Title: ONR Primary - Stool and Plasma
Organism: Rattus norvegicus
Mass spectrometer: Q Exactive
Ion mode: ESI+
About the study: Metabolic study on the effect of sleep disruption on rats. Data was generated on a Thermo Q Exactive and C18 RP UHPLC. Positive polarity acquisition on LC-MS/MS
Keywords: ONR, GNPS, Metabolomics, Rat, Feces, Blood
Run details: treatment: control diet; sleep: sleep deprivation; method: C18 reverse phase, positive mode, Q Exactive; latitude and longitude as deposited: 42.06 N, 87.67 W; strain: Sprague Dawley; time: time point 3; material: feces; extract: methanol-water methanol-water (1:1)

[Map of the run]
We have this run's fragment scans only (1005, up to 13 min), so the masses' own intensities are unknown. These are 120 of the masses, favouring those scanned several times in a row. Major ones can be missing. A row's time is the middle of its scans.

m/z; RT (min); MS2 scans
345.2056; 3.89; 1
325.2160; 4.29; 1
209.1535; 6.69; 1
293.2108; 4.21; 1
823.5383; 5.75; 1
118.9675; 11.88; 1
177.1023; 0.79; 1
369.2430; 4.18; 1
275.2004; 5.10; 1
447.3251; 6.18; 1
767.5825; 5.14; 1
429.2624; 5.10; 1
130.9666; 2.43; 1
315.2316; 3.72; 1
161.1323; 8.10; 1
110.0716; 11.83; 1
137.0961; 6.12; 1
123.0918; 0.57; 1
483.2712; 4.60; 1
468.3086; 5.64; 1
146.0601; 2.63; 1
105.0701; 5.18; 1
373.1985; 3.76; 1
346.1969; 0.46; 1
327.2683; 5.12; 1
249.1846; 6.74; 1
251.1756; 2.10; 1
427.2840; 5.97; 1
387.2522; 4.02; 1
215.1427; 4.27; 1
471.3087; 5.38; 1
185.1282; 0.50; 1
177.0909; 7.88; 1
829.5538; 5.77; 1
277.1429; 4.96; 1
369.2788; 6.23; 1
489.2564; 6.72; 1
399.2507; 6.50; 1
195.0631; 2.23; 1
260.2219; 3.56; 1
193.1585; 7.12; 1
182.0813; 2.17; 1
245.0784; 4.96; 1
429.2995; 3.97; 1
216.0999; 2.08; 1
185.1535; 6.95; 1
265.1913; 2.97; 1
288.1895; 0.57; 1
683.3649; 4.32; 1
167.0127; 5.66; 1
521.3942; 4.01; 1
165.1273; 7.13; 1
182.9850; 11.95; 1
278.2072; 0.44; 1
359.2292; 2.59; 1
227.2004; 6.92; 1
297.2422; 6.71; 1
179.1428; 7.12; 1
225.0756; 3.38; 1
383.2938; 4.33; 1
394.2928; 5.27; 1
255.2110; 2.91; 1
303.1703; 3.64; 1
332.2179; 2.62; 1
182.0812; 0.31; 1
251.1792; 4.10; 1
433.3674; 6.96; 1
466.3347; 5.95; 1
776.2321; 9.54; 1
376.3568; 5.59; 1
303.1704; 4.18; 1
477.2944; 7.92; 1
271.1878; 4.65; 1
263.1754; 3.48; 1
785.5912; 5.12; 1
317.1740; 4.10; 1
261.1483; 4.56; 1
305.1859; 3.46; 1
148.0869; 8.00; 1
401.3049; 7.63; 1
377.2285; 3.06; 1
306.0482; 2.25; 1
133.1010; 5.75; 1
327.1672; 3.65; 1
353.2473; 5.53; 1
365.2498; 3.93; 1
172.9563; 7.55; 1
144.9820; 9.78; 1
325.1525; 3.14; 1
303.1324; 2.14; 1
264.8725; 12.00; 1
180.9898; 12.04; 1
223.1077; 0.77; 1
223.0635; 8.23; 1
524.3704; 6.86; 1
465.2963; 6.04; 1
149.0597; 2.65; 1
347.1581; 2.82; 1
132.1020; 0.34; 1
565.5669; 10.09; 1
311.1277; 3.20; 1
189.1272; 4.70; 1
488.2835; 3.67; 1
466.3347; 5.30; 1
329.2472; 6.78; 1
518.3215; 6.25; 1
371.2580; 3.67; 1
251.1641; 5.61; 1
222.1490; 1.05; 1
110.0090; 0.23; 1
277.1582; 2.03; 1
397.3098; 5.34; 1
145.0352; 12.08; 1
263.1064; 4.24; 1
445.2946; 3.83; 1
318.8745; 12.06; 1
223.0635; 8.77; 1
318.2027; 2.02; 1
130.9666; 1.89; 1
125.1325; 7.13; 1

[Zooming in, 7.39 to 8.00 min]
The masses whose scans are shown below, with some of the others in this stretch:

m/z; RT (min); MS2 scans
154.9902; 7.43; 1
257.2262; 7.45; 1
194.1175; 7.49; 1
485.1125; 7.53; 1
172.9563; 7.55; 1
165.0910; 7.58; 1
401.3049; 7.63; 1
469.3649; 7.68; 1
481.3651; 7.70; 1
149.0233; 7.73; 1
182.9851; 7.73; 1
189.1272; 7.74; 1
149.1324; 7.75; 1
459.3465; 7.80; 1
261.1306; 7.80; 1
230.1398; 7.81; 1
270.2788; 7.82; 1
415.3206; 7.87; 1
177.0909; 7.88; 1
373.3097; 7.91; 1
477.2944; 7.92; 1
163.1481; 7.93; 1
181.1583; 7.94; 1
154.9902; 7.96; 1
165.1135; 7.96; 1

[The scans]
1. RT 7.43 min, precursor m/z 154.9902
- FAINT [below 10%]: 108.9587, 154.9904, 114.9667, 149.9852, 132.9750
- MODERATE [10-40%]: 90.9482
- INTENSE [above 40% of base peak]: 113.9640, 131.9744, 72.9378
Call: Reads as inorganic or metal-containing ion.

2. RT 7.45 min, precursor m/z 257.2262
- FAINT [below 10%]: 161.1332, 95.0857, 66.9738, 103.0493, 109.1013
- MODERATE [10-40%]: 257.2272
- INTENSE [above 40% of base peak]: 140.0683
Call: Ion formula C19H29+; adduct and structure open. A better scan would help confirm this. Much of the strong signal is not assigned to this ion.

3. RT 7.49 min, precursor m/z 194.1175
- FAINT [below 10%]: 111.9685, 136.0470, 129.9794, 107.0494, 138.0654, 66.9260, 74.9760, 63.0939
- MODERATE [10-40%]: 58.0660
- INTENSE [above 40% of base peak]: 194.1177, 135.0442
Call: [M]+ of C11H16NO2; best candidate, uncertain: (4-carboxyphenyl)methyl-trimethylazanium, C[N+](C)(C)Cc1ccc(C(=O)O)cc1.
Assigned peaks: m/z 58.0660 C3H8N+; m/z 107.0494 C7H7O+; m/z 135.0442 C8H7O2+; m/z 194.1177 precursor
Ranked candidates for C11H16NO2 [M]+: (4-carboxyphenyl)methyl-trimethylazanium, C[N+](C)(C)Cc1ccc(C(=O)O)cc1 0.58; (3-carboxyphenyl)methyl-trimethylazanium, C[N+](C)(C)Cc1cccc(C(=O)O)c1 0.06; not listed 0.36

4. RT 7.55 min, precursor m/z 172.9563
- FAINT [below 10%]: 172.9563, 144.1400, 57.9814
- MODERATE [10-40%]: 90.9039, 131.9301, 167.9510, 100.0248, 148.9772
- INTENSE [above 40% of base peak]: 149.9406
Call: Reads as inorganic or metal-containing ion.

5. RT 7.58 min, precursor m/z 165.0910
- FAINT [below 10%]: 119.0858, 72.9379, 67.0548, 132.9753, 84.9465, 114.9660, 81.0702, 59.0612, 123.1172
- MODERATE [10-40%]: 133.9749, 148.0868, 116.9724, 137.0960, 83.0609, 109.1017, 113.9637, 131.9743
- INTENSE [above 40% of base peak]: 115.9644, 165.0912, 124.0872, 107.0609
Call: Tentative composition C10H13O2+. Much of the strong signal is not assigned to this ion.

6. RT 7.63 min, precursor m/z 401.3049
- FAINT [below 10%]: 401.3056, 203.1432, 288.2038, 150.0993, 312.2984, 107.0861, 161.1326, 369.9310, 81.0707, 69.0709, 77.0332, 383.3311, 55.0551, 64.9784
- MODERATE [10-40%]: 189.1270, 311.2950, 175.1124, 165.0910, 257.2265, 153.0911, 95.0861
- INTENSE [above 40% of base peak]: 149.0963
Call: Likely formula C26H40O3 ([M+H]+, ion C26H41O3+).
Assigned peaks: m/z 81.0707 C6H9+; m/z 95.0861 C7H11+; m/z 107.0861 C8H11+; m/z 149.0963 C10H13O+; m/z 153.0911 C9H13O2+; m/z 161.1326 C12H17+; m/z 165.0910 C10H13O2+; m/z 175.1124 C12H15O+; m/z 189.1270 C13H17O+; m/z 203.1432 C14H19O+; m/z 257.2265 C19H29+; m/z 401.3056 precursor

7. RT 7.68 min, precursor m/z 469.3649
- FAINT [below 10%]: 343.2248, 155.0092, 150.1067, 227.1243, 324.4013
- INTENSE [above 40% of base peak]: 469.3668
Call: Tentative composition C29H50NaO3+. This ion alone may not settle the call.

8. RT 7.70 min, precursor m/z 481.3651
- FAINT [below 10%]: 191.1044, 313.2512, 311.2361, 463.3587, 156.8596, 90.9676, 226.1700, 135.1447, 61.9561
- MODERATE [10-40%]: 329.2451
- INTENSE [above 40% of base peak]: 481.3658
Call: Tentative composition C30H50NaO3+.
Assigned peaks: m/z 191.1044 C10H16NaO2+; m/z 311.2361 C20H32NaO+; m/z 313.2512 C20H34NaO+; m/z 329.2451 C20H34NaO2+; m/z 481.3658 precursor

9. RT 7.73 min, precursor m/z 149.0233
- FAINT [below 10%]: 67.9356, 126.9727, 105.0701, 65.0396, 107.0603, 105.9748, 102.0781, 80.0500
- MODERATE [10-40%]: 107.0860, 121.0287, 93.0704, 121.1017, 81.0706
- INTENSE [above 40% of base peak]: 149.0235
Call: Tentative composition C8H5O3+.

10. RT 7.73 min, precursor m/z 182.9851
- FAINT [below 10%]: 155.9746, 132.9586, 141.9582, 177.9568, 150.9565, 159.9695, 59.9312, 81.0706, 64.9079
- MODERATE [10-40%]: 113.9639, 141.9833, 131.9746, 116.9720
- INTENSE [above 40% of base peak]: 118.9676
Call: Reads as inorganic or metal-containing ion.

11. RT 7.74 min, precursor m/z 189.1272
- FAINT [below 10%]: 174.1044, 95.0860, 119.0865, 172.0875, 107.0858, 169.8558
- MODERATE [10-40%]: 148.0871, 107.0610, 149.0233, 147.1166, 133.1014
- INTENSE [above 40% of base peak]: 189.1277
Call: Tentative composition C13H17O+.

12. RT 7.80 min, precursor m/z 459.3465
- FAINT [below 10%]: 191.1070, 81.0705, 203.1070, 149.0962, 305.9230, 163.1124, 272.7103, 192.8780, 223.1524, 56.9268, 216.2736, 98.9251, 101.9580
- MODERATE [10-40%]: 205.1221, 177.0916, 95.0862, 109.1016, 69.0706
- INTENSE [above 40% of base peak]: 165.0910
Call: Likely formula C29H46O4 ([M+H]+, ion C29H47O4+). Likely class: Prenol lipids.
Assigned peaks: m/z 69.0706 C5H9+; m/z 81.0705 C6H9+; m/z 95.0862 C7H11+; m/z 109.1016 C8H13+; m/z 149.0962 C10H13O+; m/z 163.1124 C11H15O+; m/z 165.0910 C10H13O2+; m/z 177.0916 C11H13O2+; m/z 191.1070 C12H15O2+; m/z 203.1070 C13H15O2+; m/z 205.1221 C13H17O2+
Ranked candidates for C29H46O4 [M+H]+: CC(=CCCC(C)CCCC(C)CCCC1(C)CCc2c(C)c(O)c(C)c(C)c2O1)C(=O)O (in silico) 0.09; Cc1c(C)c2c(c(C=O)c1O)CCC(C)(C(=O)CCC(C)CCCC(C)CCCC(C)C)O2 0.07; Cc1c(C)c2c(c(C)c1OCCCCC(=O)O)CCC(C)(C=CCC(C)CCCC(C)C)O2 0.04; not listed 0.80

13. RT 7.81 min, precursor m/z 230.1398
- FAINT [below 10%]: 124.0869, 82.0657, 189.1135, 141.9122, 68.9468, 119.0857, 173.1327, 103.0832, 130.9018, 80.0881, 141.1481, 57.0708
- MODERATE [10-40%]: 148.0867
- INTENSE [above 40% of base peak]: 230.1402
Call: Tentative composition C12H16N5+.
Assigned peaks: m/z 57.0708 C4H9+; m/z 82.0657 C5H8N+; m/z 119.0857 C9H11+; m/z 124.0869 C6H10N3+; m/z 148.0867 C8H10N3+; m/z 189.1135 C10H13N4+; m/z 230.1402 precursor

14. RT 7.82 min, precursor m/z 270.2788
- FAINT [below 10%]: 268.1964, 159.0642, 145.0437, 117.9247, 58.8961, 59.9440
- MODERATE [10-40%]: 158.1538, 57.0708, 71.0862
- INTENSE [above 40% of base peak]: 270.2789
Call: Likely formula C17H35NO ([M+H]+, ion C17H36NO+). A better scan would help confirm this.
Assigned peaks: m/z 57.0708 C4H9+; m/z 71.0862 C5H11+; m/z 158.1538 C9H20NO+; m/z 270.2789 precursor
Ranked candidates for C17H35NO [M+H]+: N,N-bis(2-ethylhexyl)formamide, CCCCC(CC)CN(C=O)CC(CC)CCCC 0.22; N-octylnonanamide, CCCCCCCCNC(=O)CCCCCCCC 0.06; N,N-dioctylformamide, CCCCCCCCN(C=O)CCCCCCCC 0.04; not listed 0.68

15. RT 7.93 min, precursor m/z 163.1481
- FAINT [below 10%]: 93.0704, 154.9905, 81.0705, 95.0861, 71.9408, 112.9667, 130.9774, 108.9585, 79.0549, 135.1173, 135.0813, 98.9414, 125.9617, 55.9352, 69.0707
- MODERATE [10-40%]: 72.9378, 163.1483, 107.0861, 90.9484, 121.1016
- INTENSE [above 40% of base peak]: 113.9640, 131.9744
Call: Ion formula C12H19+; adduct and structure open. A better scan would help confirm this. Much of the strong signal is not assigned to this ion.

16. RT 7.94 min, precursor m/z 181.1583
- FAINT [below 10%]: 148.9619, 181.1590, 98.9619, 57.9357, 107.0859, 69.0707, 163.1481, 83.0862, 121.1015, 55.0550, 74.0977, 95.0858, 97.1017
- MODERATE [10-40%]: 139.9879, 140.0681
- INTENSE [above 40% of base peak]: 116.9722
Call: Ion formula C12H21O+; adduct and structure open. Much of the strong signal is not assigned to this ion.

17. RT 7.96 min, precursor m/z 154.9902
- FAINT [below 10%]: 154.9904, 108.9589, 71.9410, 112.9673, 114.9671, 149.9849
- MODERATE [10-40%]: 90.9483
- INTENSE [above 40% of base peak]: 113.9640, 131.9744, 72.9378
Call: Reads as inorganic or metal-containing ion.

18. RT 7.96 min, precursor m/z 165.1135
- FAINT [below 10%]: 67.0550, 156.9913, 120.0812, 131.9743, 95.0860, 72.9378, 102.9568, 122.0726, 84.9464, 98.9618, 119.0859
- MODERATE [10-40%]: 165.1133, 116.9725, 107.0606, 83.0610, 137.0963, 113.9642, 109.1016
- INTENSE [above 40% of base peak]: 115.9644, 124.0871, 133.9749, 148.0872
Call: Tentative composition C8H13N4+.

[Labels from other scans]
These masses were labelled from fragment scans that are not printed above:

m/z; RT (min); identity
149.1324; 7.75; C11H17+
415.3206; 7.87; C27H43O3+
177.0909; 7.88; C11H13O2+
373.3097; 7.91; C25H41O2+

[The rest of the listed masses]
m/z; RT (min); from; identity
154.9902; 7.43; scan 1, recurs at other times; probably an inorganic or metal-containing ion (perhaps background, or a peak's tail)
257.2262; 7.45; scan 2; probably C19H29+ (the spectrum may be mixed)
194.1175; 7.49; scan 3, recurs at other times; tentatively (4-carboxyphenyl)methyl-trimethylazanium, C11H16NO2 [M]+, usually a lab contaminant (perhaps background, or a peak's tail)
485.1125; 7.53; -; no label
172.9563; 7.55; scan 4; probably an inorganic or metal-containing ion
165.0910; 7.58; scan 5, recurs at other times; tentatively C10H13O2+ (the spectrum may be mixed) (perhaps background, or a peak's tail)
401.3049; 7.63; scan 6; probably C26H40O3 [M+H]+
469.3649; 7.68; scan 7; tentatively C29H50NaO3+
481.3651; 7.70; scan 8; tentatively C30H50NaO3+
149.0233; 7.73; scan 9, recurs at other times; tentatively C8H5O3+ (perhaps background, or a peak's tail)
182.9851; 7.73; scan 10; probably an inorganic or metal-containing ion
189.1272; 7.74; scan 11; tentatively C13H17O+
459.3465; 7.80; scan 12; probably C29H46O4 [M+H]+
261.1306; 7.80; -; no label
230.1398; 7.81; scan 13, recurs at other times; tentatively C12H16N5+ (perhaps background, or a peak's tail)
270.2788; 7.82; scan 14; probably C17H35NO [M+H]+
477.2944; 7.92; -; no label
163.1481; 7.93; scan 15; probably C12H19+ (the spectrum may be mixed)
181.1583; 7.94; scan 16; probably C12H21O+ (the spectrum may be mixed)
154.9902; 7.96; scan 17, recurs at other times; probably an inorganic or metal-containing ion (perhaps background, or a peak's tail)
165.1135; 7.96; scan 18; tentatively C8H13N4+